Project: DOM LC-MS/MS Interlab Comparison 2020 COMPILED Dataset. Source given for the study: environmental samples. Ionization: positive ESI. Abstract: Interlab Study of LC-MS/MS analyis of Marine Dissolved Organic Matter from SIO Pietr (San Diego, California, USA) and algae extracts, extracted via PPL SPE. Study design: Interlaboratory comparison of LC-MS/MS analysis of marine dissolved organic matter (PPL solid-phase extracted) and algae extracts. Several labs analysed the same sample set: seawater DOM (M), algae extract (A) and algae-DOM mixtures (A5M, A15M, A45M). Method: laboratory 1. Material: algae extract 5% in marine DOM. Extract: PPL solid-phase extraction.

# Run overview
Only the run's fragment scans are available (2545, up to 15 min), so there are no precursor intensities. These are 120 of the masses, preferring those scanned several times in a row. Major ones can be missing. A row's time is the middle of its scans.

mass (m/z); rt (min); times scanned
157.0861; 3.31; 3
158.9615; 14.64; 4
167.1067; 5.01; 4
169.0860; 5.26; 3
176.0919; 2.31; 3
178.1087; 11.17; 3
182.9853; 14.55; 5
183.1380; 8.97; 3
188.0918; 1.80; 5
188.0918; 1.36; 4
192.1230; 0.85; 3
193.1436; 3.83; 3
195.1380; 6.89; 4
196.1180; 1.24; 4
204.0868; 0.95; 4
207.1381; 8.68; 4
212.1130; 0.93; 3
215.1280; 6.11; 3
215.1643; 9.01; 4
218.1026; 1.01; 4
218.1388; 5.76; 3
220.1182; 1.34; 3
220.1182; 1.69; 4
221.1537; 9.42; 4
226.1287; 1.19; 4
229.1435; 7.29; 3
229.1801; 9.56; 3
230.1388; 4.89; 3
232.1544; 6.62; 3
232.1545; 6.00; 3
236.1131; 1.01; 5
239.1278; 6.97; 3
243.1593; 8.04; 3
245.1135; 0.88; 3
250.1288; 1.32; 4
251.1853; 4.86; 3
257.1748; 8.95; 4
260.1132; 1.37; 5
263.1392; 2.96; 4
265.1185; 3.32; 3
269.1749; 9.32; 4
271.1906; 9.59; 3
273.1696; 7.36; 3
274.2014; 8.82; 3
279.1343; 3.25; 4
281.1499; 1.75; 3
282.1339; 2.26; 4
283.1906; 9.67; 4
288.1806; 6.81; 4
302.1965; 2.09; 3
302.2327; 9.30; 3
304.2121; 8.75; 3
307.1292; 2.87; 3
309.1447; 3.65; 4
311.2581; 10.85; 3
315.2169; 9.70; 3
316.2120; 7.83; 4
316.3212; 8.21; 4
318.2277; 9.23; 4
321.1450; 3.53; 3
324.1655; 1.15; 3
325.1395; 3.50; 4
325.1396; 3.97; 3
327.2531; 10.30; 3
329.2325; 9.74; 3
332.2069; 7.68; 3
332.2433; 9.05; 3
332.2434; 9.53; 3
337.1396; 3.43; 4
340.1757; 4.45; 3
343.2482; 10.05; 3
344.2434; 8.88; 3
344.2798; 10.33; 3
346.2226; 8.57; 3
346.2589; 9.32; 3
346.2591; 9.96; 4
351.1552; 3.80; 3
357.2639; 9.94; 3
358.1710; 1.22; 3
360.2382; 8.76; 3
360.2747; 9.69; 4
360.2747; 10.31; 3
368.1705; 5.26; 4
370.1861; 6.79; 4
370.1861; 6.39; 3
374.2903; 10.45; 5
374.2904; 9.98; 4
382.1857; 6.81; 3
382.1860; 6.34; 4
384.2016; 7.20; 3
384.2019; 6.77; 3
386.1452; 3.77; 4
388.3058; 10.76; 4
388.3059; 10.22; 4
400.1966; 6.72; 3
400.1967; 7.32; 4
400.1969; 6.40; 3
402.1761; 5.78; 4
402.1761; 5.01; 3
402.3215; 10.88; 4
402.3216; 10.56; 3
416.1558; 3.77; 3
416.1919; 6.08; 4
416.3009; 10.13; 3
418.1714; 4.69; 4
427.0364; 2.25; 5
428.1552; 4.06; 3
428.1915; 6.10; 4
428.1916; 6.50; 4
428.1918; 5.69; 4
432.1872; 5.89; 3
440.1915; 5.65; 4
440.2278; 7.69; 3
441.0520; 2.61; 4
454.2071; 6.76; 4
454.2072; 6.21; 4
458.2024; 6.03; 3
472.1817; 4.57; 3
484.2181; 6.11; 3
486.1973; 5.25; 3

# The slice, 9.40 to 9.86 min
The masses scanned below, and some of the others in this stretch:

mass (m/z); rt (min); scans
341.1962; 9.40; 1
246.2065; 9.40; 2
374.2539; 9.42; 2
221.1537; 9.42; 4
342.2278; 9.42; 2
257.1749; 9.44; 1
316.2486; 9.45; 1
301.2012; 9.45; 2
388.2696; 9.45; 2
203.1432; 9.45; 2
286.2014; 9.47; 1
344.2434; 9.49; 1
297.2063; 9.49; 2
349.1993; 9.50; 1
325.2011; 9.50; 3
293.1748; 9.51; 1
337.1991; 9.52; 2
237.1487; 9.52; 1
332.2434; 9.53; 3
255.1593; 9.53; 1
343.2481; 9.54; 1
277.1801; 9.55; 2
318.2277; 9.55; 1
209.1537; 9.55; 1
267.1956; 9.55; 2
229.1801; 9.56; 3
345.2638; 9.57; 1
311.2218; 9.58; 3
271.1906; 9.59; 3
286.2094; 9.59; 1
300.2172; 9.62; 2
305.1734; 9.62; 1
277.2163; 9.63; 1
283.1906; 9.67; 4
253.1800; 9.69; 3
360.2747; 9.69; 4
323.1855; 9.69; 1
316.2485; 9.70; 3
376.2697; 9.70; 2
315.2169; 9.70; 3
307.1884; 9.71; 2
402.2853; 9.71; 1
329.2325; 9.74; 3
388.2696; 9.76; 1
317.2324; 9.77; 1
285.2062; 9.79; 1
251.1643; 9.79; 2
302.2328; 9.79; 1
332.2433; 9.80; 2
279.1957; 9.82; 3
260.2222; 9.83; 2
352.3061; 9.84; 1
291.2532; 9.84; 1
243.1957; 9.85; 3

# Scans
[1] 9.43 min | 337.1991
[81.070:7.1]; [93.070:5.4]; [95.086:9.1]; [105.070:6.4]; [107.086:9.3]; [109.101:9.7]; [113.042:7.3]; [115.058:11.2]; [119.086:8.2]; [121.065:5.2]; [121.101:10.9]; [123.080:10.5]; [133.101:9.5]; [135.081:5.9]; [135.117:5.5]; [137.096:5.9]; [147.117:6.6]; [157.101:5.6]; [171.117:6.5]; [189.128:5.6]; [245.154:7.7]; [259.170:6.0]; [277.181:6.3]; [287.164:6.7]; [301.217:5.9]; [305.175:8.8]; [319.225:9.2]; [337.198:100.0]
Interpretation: Tentative composition C17H30NaO5+.
Annotated peaks:
337.198 = C17H30NaO5+ (precursor)
277.181 = C17H25O3+
259.170 = C17H23O2+
245.154 = C16H21O2+
171.117 = C13H15+
157.101 = C12H13+
147.117 = C11H15+
137.096 = C9H13O+
135.117 = C10H15+
135.081 = C9H11O+
133.101 = C10H13+
123.080 = C8H11O+
121.101 = C9H13+
121.065 = C8H9O+
119.086 = C9H11+
109.101 = C8H13+
107.086 = C8H11+
105.070 = C8H9+
95.086 = C7H11+
93.070 = C7H9+
81.070 = C6H9+

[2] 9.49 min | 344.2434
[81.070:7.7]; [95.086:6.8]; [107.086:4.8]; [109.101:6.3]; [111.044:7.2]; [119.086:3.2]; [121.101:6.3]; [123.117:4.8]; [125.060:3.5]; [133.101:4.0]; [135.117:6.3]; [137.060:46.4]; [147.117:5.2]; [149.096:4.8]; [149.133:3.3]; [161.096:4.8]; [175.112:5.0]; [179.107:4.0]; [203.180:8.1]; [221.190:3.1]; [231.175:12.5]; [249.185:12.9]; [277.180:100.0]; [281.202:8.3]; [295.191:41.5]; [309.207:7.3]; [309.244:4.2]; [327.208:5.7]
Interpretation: Likely formula C18H30O5 ([M+NH4]+, ion C18H34NO5+).
Annotated peaks:
309.207 = C18H29O4+
295.191 = C17H27O4+
277.180 = C17H25O3+
249.185 = C16H25O2+
231.175 = C16H23O+
203.180 = C15H23+
179.107 = C11H15O2+
175.112 = C12H15O+
161.096 = C11H13O+
149.096 = C10H13O+
147.117 = C11H15+
137.060 = C8H9O2+
135.117 = C10H15+
123.117 = C9H15+
121.101 = C9H13+
111.044 = C6H7O2+
109.101 = C8H13+
107.086 = C8H11+
95.086 = C7H11+
81.070 = C6H9+
Ranked candidates for C18H30O5 [M+NH4]+:
11-(2-methoxy-3,4-dimethyl-5-oxofuran-2-yl)undecanoic acid, COC1(CCCCCCCCCCC(=O)O)OC(=O)C(C)=C1C (0.21)
COC(=O)CCCCCCCCCCC1(O)OC(=O)C(C)=C1C (0.05)
methyl 13-oxo-13-(2-oxooxolan-3-yl)tridecanoate, COC(=O)CCCCCCCCCCCC(=O)C1CCOC1=O (0.04)
not listed (0.70)

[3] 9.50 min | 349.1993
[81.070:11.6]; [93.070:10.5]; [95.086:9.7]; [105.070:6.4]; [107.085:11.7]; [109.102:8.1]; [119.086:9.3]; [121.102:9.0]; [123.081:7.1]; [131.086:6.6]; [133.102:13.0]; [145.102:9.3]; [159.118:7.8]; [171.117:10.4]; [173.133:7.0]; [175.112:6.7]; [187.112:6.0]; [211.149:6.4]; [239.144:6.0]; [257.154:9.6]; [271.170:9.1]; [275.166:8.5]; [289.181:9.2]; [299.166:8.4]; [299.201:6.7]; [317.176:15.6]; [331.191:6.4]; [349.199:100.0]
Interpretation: Comes out with scan 2, and the two masses fit one molecule, C18H30O5, as [M+NH4]+ there and [M+Na]+ here. The ion is then C18H30NaO5+.
Annotated peaks:
349.199 = C18H30NaO5+ (precursor)
271.170 = C18H23O2+
257.154 = C17H21O2+
239.144 = C17H19O+
211.149 = C16H19+
187.112 = C13H15O+
175.112 = C12H15O+
173.133 = C13H17+
171.117 = C13H15+
159.118 = C12H15+
145.102 = C11H13+
133.102 = C10H13+
131.086 = C10H11+
123.081 = C8H11O+
121.102 = C9H13+
119.086 = C9H11+
109.102 = C8H13+
107.085 = C8H11+
105.070 = C8H9+
95.086 = C7H11+
93.070 = C7H9+
81.070 = C6H9+

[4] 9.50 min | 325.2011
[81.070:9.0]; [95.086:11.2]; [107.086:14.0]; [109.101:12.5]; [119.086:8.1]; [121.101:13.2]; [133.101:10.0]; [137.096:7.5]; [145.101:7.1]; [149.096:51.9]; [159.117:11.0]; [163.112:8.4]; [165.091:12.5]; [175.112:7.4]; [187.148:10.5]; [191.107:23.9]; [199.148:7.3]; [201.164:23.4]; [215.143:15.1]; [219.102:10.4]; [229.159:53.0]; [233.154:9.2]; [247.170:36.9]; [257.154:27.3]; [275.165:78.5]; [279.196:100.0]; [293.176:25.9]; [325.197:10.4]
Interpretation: Ion formula C18H29O5+; adduct and structure open.
Annotated peaks:
325.197 = C18H29O5+ (precursor)
293.176 = C17H25O4+
279.196 = C17H27O3+
275.165 = C17H23O3+
257.154 = C17H21O2+
247.170 = C16H23O2+
233.154 = C15H21O2+
229.159 = C16H21O+
215.143 = C15H19O+
201.164 = C15H21+
199.148 = C15H19+
191.107 = C12H15O2+
187.148 = C14H19+
175.112 = C12H15O+
165.091 = C10H13O2+
163.112 = C11H15O+
159.117 = C12H15+
149.096 = C10H13O+
145.101 = C11H13+
137.096 = C9H13O+
133.101 = C10H13+
121.101 = C9H13+
119.086 = C9H11+
109.101 = C8H13+
107.086 = C8H11+
95.086 = C7H11+
81.070 = C6H9+

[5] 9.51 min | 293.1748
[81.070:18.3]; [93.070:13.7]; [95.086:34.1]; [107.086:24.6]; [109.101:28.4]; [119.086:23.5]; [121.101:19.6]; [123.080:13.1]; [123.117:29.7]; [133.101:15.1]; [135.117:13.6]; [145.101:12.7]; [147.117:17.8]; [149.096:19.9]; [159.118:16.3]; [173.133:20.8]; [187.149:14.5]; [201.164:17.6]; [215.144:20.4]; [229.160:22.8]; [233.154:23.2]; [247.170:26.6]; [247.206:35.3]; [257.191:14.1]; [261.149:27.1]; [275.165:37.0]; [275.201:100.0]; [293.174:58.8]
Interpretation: Ion formula C17H25O4+; adduct and structure open.
Annotated peaks:
293.174 = C17H25O4+ (precursor)
275.165 = C17H23O3+
261.149 = C16H21O3+
247.170 = C16H23O2+
233.154 = C15H21O2+
229.160 = C16H21O+
215.144 = C15H19O+
201.164 = C15H21+
187.149 = C14H19+
173.133 = C13H17+
159.118 = C12H15+
149.096 = C10H13O+
147.117 = C11H15+
145.101 = C11H13+
135.117 = C10H15+
133.101 = C10H13+
123.117 = C9H15+
123.080 = C8H11O+
121.101 = C9H13+
119.086 = C9H11+
109.101 = C8H13+
107.086 = C8H11+
95.086 = C7H11+
93.070 = C7H9+
81.070 = C6H9+

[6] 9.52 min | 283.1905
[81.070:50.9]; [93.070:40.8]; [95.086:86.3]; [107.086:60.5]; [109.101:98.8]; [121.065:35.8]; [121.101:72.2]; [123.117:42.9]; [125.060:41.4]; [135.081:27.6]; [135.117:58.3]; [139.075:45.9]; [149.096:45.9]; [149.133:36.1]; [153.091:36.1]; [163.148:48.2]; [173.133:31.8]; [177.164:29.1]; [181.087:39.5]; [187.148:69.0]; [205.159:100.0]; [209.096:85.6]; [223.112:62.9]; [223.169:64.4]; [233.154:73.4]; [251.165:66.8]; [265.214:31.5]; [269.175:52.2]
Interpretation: Ion formula C16H27O4+; adduct and structure open.
Annotated peaks:
269.175 = C15H25O4+
251.165 = C15H23O3+
233.154 = C15H21O2+
223.169 = C14H23O2+
205.159 = C14H21O+
187.148 = C14H19+
181.087 = C10H13O3+
177.164 = C13H21+
173.133 = C13H17+
163.148 = C12H19+
153.091 = C9H13O2+
149.133 = C11H17+
149.096 = C10H13O+
139.075 = C8H11O2+
135.117 = C10H15+
135.081 = C9H11O+
125.060 = C7H9O2+
123.117 = C9H15+
121.101 = C9H13+
121.065 = C8H9O+
109.101 = C8H13+
107.086 = C8H11+
95.086 = C7H11+
93.070 = C7H9+
81.070 = C6H9+

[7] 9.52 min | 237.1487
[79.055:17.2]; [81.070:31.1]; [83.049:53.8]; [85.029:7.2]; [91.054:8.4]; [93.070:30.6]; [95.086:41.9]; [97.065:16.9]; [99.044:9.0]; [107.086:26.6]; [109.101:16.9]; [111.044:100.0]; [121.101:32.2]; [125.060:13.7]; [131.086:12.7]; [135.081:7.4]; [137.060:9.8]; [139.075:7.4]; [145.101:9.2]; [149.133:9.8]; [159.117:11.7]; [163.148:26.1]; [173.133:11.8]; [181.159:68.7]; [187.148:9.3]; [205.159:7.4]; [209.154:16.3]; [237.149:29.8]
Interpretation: Ion formula C14H21O3+; adduct and structure open.
Annotated peaks:
237.149 = C14H21O3+ (precursor)
209.154 = C13H21O2+
181.159 = C12H21O+
173.133 = C13H17+
163.148 = C12H19+
159.117 = C12H15+
149.133 = C11H17+
145.101 = C11H13+
139.075 = C8H11O2+
137.060 = C8H9O2+
135.081 = C9H11O+
131.086 = C10H11+
125.060 = C7H9O2+
121.101 = C9H13+
111.044 = C6H7O2+
109.101 = C8H13+
107.086 = C8H11+
99.044 = C5H7O2+
97.065 = C6H9O+
95.086 = C7H11+
93.070 = C7H9+
91.054 = C7H7+
85.029 = C4H5O2+
83.049 = C5H7O+
81.070 = C6H9+
79.055 = C6H7+

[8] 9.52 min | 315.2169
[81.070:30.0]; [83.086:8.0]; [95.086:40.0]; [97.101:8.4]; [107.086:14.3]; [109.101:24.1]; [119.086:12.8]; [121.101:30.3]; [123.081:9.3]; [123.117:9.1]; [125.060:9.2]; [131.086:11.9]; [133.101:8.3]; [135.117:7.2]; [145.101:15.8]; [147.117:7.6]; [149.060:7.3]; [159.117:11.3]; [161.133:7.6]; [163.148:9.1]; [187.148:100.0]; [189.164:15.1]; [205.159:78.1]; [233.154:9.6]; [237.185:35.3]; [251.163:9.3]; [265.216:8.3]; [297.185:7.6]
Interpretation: Likely formula C17H30O5 ([M+H]+, ion C17H31O5+).
Annotated peaks:
237.185 = C15H25O2+
233.154 = C15H21O2+
205.159 = C14H21O+
189.164 = C14H21+
187.148 = C14H19+
163.148 = C12H19+
161.133 = C12H17+
159.117 = C12H15+
149.060 = C9H9O2+
147.117 = C11H15+
145.101 = C11H13+
135.117 = C10H15+
133.101 = C10H13+
131.086 = C10H11+
125.060 = C7H9O2+
123.117 = C9H15+
123.081 = C8H11O+
121.101 = C9H13+
119.086 = C9H11+
109.101 = C8H13+
107.086 = C8H11+
97.101 = C7H13+
95.086 = C7H11+
83.086 = C6H11+
81.070 = C6H9+

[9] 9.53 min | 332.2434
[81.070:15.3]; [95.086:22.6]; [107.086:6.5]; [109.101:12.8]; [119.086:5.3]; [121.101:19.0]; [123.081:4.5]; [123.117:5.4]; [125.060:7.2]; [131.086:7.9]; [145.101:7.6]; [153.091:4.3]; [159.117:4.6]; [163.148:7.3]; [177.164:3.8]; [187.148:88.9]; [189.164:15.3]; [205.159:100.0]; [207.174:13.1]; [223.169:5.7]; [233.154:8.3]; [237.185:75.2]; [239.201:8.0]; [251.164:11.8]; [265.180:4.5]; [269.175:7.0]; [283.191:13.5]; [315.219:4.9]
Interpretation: Ion formula C17H34NO5+; adduct and structure open.
Annotated peaks:
283.191 = C16H27O4+
269.175 = C15H25O4+
265.180 = C16H25O3+
251.164 = C15H23O3+
239.201 = C15H27O2+
237.185 = C15H25O2+
233.154 = C15H21O2+
223.169 = C14H23O2+
207.174 = C14H23O+
205.159 = C14H21O+
189.164 = C14H21+
187.148 = C14H19+
163.148 = C12H19+
159.117 = C12H15+
153.091 = C9H13O2+
145.101 = C11H13+
131.086 = C10H11+
125.060 = C7H9O2+
123.117 = C9H15+
123.081 = C8H11O+
121.101 = C9H13+
119.086 = C9H11+
109.101 = C8H13+
107.086 = C8H11+
95.086 = C7H11+
81.070 = C6H9+

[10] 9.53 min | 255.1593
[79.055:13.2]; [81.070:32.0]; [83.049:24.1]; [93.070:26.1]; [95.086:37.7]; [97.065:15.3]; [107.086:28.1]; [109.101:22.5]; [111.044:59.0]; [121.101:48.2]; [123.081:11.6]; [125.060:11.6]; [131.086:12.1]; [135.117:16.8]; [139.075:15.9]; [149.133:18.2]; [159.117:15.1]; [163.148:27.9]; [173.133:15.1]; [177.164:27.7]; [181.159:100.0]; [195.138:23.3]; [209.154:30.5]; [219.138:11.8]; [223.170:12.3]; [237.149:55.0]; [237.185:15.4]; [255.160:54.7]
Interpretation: Ion formula C14H23O4+; adduct and structure open.
Annotated peaks:
255.160 = C14H23O4+ (precursor)
237.149 = C14H21O3+
219.138 = C14H19O2+
209.154 = C13H21O2+
195.138 = C12H19O2+
181.159 = C12H21O+
177.164 = C13H21+
173.133 = C13H17+
163.148 = C12H19+
159.117 = C12H15+
149.133 = C11H17+
139.075 = C8H11O2+
135.117 = C10H15+
131.086 = C10H11+
125.060 = C7H9O2+
123.081 = C8H11O+
121.101 = C9H13+
111.044 = C6H7O2+
109.101 = C8H13+
107.086 = C8H11+
97.065 = C6H9O+
95.086 = C7H11+
93.070 = C7H9+
83.049 = C5H7O+
81.070 = C6H9+
79.055 = C6H7+

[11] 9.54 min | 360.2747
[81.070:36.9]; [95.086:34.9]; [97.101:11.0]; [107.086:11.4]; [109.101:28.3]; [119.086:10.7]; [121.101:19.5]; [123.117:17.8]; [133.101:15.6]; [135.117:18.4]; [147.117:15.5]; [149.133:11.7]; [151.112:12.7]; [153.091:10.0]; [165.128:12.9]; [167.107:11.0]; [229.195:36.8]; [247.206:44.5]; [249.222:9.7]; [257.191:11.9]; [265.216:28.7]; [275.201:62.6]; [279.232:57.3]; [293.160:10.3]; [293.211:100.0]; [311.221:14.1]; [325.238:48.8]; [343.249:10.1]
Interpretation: Ion formula C19H38NO5+; adduct and structure open.
Annotated peaks:
343.249 = C19H35O5+
325.238 = C19H33O4+
311.221 = C18H31O4+
293.211 = C18H29O3+
279.232 = C18H31O2+
275.201 = C18H27O2+
265.216 = C17H29O2+
257.191 = C18H25O+
249.222 = C17H29O+
247.206 = C17H27O+
229.195 = C17H25+
167.107 = C10H15O2+
165.128 = C11H17O+
153.091 = C9H13O2+
151.112 = C10H15O+
149.133 = C11H17+
147.117 = C11H15+
135.117 = C10H15+
133.101 = C10H13+
123.117 = C9H15+
121.101 = C9H13+
119.086 = C9H11+
109.101 = C8H13+
107.086 = C8H11+
97.101 = C7H13+
95.086 = C7H11+
81.070 = C6H9+

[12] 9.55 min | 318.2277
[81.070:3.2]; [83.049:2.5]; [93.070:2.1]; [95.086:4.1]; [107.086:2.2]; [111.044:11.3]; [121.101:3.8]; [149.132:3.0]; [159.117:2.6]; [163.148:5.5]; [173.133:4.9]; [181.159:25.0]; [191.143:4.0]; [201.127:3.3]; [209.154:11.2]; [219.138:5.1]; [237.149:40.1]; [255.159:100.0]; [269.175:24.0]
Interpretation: Ion formula C16H32NO5+; adduct and structure open.
Annotated peaks:
269.175 = C15H25O4+
255.159 = C14H23O4+
237.149 = C14H21O3+
219.138 = C14H19O2+
209.154 = C13H21O2+
191.143 = C13H19O+
181.159 = C12H21O+
173.133 = C13H17+
163.148 = C12H19+
111.044 = C6H7O2+
95.086 = C7H11+

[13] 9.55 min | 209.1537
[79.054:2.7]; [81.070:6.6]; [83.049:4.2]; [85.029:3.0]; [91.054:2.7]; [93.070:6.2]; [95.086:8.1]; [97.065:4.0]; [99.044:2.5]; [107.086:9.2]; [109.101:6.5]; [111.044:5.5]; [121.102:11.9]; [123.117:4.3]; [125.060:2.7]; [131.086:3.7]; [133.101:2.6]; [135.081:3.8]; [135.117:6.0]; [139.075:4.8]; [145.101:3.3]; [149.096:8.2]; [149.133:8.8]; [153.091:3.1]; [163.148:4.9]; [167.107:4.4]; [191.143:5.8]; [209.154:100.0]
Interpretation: Ion formula C13H21O2+; adduct and structure open.
Annotated peaks:
209.154 = C13H21O2+ (precursor)
191.143 = C13H19O+
167.107 = C10H15O2+
163.148 = C12H19+
153.091 = C9H13O2+
149.133 = C11H17+
149.096 = C10H13O+
145.101 = C11H13+
139.075 = C8H11O2+
135.117 = C10H15+
135.081 = C9H11O+
133.101 = C10H13+
131.086 = C10H11+
125.060 = C7H9O2+
123.117 = C9H15+
121.102 = C9H13+
111.044 = C6H7O2+
109.101 = C8H13+
107.086 = C8H11+
99.044 = C5H7O2+
97.065 = C6H9O+
95.086 = C7H11+
93.070 = C7H9+
91.054 = C7H7+
85.029 = C4H5O2+
83.049 = C5H7O+
81.070 = C6H9+
79.054 = C6H7+

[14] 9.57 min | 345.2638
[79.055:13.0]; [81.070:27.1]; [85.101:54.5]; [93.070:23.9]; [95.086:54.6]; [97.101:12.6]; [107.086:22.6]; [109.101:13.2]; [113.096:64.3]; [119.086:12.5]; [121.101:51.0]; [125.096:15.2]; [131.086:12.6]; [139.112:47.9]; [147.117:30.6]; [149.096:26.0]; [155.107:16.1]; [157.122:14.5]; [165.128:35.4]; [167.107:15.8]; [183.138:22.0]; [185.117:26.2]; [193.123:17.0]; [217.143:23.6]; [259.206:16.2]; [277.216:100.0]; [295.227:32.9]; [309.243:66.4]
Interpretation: A weak lead: FA 18:1;O3 methyl ester, C19H36O5, [M+H]+.
Annotated peaks:
309.243 = C19H33O3+
295.227 = C18H31O3+
277.216 = C18H29O2+
259.206 = C18H27O+
217.143 = C11H21O4+
185.117 = C10H17O3+
183.138 = C11H19O2+
167.107 = C10H15O2+
165.128 = C11H17O+
157.122 = C9H17O2+
155.107 = C9H15O2+
149.096 = C10H13O+
147.117 = C11H15+
139.112 = C9H15O+
131.086 = C10H11+
125.096 = C8H13O+
121.101 = C9H13+
119.086 = C9H11+
113.096 = C7H13O+
109.101 = C8H13+
107.086 = C8H11+
97.101 = C7H13+
95.086 = C7H11+
93.070 = C7H9+
85.101 = C6H13+
81.070 = C6H9+
79.055 = C6H7+

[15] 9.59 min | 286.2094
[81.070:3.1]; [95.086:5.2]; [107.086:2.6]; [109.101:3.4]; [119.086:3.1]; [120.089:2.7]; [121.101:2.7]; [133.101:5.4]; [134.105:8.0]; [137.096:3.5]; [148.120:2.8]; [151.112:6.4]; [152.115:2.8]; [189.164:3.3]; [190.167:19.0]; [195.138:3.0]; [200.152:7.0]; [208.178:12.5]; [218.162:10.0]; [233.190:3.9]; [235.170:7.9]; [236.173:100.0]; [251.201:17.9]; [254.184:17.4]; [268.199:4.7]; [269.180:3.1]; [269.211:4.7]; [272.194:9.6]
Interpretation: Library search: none. No formula scored well. Precursor loses CH4O to 254.184.

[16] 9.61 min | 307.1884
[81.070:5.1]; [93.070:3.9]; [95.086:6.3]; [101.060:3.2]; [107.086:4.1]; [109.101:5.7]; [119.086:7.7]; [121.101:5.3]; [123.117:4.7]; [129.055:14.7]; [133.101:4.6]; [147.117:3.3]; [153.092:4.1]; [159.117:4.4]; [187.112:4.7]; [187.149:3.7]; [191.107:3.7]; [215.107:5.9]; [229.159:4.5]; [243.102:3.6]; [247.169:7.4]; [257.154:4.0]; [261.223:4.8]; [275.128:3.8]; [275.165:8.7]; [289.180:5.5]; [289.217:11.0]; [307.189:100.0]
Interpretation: Tentative composition C16H28NaO4+. This spectrum alone may not be enough to confirm it.
Annotated peaks:
307.189 = C16H28NaO4+ (precursor)
247.169 = C16H23O2+
229.159 = C16H21O+
187.149 = C14H19+
187.112 = C13H15O+
159.117 = C12H15+
153.092 = C9H13O2+
147.117 = C11H15+
133.101 = C10H13+
129.055 = C6H9O3+
123.117 = C9H15+
121.101 = C9H13+
119.086 = C9H11+
109.101 = C8H13+
107.086 = C8H11+
101.060 = C5H9O2+
95.086 = C7H11+
93.070 = C7H9+
81.070 = C6H9+

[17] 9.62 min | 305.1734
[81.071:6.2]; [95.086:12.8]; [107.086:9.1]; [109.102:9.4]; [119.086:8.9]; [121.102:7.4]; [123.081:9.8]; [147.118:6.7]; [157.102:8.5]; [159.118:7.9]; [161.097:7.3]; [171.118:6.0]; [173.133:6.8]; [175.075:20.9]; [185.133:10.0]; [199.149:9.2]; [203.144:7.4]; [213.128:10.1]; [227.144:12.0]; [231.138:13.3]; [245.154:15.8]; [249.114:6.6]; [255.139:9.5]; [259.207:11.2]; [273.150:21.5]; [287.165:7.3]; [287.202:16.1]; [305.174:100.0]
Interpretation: Likely formula C16H26O4 ([M+Na]+, ion C16H26NaO4+). Another ion of the same compound would help confirm this.
Annotated peaks:
305.174 = C16H26NaO4+ (precursor)
245.154 = C16H21O2+
231.138 = C15H19O2+
213.128 = C15H17O+
203.144 = C14H19O+
199.149 = C15H19+
185.133 = C14H17+
173.133 = C13H17+
171.118 = C13H15+
161.097 = C11H13O+
159.118 = C12H15+
157.102 = C12H13+
147.118 = C11H15+
123.081 = C8H11O+
121.102 = C9H13+
119.086 = C9H11+
109.102 = C8H13+
107.086 = C8H11+
95.086 = C7H11+
81.071 = C6H9+

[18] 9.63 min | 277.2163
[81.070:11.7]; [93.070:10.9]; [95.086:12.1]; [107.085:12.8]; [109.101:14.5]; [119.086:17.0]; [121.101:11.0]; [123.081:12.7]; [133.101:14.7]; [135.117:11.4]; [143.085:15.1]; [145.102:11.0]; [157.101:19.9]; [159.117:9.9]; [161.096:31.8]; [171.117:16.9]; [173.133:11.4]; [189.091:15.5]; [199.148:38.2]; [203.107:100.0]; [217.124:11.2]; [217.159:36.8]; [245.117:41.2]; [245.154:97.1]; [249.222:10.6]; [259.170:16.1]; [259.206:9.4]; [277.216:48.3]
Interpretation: Ion formula C18H29O2+; adduct and structure open.

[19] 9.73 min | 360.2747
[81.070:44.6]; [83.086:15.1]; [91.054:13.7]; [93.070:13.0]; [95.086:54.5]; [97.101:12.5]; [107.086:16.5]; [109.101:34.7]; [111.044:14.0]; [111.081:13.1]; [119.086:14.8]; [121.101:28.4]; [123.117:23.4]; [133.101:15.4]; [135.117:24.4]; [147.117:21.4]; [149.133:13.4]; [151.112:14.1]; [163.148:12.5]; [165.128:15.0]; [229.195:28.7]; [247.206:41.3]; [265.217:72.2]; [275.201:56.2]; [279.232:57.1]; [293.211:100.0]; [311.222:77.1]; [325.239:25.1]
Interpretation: Likely formula C19H34O5 ([M+NH4]+, ion C19H38NO5+).
Annotated peaks:
311.222 = C18H31O4+
293.211 = C18H29O3+
279.232 = C18H31O2+
275.201 = C18H27O2+
265.217 = C17H29O2+
247.206 = C17H27O+
229.195 = C17H25+
165.128 = C11H17O+
163.148 = C12H19+
151.112 = C10H15O+
149.133 = C11H17+
147.117 = C11H15+
135.117 = C10H15+
133.101 = C10H13+
123.117 = C9H15+
121.101 = C9H13+
119.086 = C9H11+
111.081 = C7H11O+
111.044 = C6H7O2+
109.101 = C8H13+
107.086 = C8H11+
97.101 = C7H13+
95.086 = C7H11+
93.070 = C7H9+
91.054 = C7H7+
83.086 = C6H11+
81.070 = C6H9+

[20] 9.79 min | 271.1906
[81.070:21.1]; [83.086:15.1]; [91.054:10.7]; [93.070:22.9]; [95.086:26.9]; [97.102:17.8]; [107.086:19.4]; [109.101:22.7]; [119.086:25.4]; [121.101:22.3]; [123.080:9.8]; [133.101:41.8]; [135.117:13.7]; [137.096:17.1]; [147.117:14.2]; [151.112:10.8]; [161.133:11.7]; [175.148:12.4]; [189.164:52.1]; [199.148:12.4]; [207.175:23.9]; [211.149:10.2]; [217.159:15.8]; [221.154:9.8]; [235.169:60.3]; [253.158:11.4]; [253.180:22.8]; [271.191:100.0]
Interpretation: Ion formula C15H27O4+; adduct and structure open. Class: Fatty Acyls.
Annotated peaks:
271.191 = C15H27O4+ (precursor)
253.180 = C15H25O3+
235.169 = C15H23O2+
221.154 = C14H21O2+
217.159 = C15H21O+
207.175 = C14H23O+
199.148 = C15H19+
189.164 = C14H21+
175.148 = C13H19+
161.133 = C12H17+
151.112 = C10H15O+
147.117 = C11H15+
137.096 = C9H13O+
135.117 = C10H15+
133.101 = C10H13+
123.080 = C8H11O+
121.101 = C9H13+
119.086 = C9H11+
109.101 = C8H13+
107.086 = C8H11+
97.102 = C7H13+
95.086 = C7H11+
93.070 = C7H9+
91.054 = C7H7+
83.086 = C6H11+
81.070 = C6H9+

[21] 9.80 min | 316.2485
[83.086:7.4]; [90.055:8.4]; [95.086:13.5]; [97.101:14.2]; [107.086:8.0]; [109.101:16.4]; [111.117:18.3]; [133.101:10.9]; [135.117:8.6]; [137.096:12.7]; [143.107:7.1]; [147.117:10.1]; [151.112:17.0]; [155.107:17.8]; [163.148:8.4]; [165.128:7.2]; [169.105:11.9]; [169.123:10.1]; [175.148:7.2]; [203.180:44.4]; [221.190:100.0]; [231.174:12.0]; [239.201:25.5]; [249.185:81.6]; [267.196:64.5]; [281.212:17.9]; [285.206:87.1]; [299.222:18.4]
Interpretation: Ion formula C17H34NO4+; adduct and structure open.
Annotated peaks:
299.222 = C17H31O4+
285.206 = C16H29O4+
281.212 = C17H29O3+
267.196 = C16H27O3+
249.185 = C16H25O2+
239.201 = C15H27O2+
231.174 = C16H23O+
221.190 = C15H25O+
203.180 = C15H23+
169.123 = C10H17O2+
165.128 = C11H17O+
163.148 = C12H19+
155.107 = C9H15O2+
151.112 = C10H15O+
147.117 = C11H15+
143.107 = C8H15O2+
137.096 = C9H13O+
135.117 = C10H15+
133.101 = C10H13+
111.117 = C8H15+
109.101 = C8H13+
107.086 = C8H11+
97.101 = C7H13+
95.086 = C7H11+
83.086 = C6H11+

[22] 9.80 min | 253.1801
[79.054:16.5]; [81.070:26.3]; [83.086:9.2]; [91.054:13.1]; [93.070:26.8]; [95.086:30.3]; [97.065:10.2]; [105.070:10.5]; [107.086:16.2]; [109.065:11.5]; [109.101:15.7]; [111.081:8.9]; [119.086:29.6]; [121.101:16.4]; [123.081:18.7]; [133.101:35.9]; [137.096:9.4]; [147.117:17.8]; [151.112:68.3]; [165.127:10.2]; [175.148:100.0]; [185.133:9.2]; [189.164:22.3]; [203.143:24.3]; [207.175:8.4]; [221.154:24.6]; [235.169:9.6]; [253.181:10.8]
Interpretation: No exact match. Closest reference: Methyl jasmonate, CCC=CCC1C(=O)CCC1CC(=O)OC ([M+H]+ 225.1485), shifted by +28.0313 (+C2H4). So [M+H]+ of C15H24O3. The formula is firmer than the structure.
Annotated peaks:
253.181 = C15H25O3+ (precursor)
235.169 = C15H23O2+
221.154 = C14H21O2+
203.143 = C14H19O+
189.164 = C14H21+
175.148 = C13H19+
165.127 = C11H17O+
151.112 = C10H15O+
147.117 = C11H15+
137.096 = C9H13O+
133.101 = C10H13+
123.081 = C8H11O+
121.101 = C9H13+
119.086 = C9H11+
111.081 = C7H11O+
109.101 = C8H13+
109.065 = C7H9O+
107.086 = C8H11+
105.070 = C8H9+
97.065 = C6H9O+
95.086 = C7H11+
93.070 = C7H9+
91.054 = C7H7+
83.086 = C6H11+
81.070 = C6H9+
79.054 = C6H7+

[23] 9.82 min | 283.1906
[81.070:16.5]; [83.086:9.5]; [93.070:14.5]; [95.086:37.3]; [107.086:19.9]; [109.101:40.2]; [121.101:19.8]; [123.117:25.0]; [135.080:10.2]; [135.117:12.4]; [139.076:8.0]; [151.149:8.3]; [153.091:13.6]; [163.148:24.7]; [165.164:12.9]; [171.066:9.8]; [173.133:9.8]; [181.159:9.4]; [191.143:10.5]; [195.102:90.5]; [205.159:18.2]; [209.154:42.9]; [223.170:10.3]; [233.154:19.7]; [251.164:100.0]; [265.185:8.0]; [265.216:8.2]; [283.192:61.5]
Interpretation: This mass peaks at the same time as that of scan 17, and the two masses fit one molecule, C16H26O4, as [M+Na]+ there and [M+H]+ here. That would make the ion C16H27O4+.
Annotated peaks:
283.192 = C16H27O4+ (precursor)
251.164 = C15H23O3+
233.154 = C15H21O2+
223.170 = C14H23O2+
209.154 = C13H21O2+
205.159 = C14H21O+
195.102 = C11H15O3+
191.143 = C13H19O+
181.159 = C12H21O+
173.133 = C13H17+
171.066 = C8H11O4+
165.164 = C12H21+
163.148 = C12H19+
153.091 = C9H13O2+
151.149 = C11H19+
139.076 = C8H11O2+
135.117 = C10H15+
135.080 = C9H11O+
123.117 = C9H15+
121.101 = C9H13+
109.101 = C8H13+
107.086 = C8H11+
95.086 = C7H11+
93.070 = C7H9+
83.086 = C6H11+
81.070 = C6H9+

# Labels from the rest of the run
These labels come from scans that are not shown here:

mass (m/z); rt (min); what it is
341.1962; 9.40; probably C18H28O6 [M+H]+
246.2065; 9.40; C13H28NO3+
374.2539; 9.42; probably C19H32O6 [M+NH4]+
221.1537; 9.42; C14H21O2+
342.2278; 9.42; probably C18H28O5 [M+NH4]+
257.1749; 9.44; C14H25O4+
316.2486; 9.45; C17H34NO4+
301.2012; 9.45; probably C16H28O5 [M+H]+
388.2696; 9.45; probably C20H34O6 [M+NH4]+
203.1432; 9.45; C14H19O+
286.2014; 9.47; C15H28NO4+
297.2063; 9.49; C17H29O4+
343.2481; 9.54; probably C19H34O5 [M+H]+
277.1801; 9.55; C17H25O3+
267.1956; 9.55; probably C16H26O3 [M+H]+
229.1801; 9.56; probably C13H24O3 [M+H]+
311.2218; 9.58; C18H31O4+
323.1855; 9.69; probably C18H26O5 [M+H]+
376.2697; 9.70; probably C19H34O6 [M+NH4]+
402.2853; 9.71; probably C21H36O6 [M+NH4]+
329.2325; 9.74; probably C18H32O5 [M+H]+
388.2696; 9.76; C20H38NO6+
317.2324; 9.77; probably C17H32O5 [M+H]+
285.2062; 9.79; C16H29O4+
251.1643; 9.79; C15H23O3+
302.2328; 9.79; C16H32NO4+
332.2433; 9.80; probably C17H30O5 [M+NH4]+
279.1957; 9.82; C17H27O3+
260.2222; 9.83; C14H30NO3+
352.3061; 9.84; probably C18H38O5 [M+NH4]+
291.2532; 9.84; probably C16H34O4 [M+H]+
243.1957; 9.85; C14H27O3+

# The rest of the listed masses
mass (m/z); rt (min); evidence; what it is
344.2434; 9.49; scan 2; probably C18H30O5 [M+NH4]+
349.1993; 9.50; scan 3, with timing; probably [M+Na]+ of the molecule that gives 344.2434 (C18H30O5)
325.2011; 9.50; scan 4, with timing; probably [M+H]+ of the molecule that gives 342.2278 (C18H28O5)
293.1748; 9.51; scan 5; C17H25O4+
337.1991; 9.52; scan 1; tentatively C17H30NaO5+
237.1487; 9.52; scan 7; C14H21O3+
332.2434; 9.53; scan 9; C17H34NO5+
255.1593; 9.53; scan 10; C14H23O4+
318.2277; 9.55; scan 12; C16H32NO5+
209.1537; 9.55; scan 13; C13H21O2+
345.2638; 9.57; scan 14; tentatively FA 18:1;O3 methyl ester, C19H36O5 [M+H]+
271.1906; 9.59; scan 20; C15H27O4+
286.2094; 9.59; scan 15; unknown
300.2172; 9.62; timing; probably [M+NH4]+ of the molecule that gives 305.1734 (C16H26O4)
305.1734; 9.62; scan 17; probably C16H26O4 [M+Na]+
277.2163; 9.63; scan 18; probably C18H29O2+
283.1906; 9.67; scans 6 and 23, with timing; probably [M+H]+ of the molecule that gives 305.1734 (C16H26O4)
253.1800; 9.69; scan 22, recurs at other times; probably C15H24O3 [M+H]+ (perhaps background, or a peak's tail)
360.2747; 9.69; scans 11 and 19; probably C19H34O5 [M+NH4]+
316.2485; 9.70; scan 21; C17H34NO4+
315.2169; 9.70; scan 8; probably C17H30O5 [M+H]+
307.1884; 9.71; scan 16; tentatively C16H28NaO4+

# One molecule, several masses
- At 9.42 min, 2 masses probably come from one molecule, C18H28O5: 342.2278 [M+NH4]+ and 325.2011 [M+H]+.
- At 9.49 min, 2 masses probably come from one molecule, C18H30O5: 344.2434 [M+NH4]+ and 349.1993 [M+Na]+.
- At 9.62 min, 3 masses probably come from one molecule, C16H26O4: 305.1734 [M+Na]+, 283.1906 [M+H]+ and 300.2172 [M+NH4]+.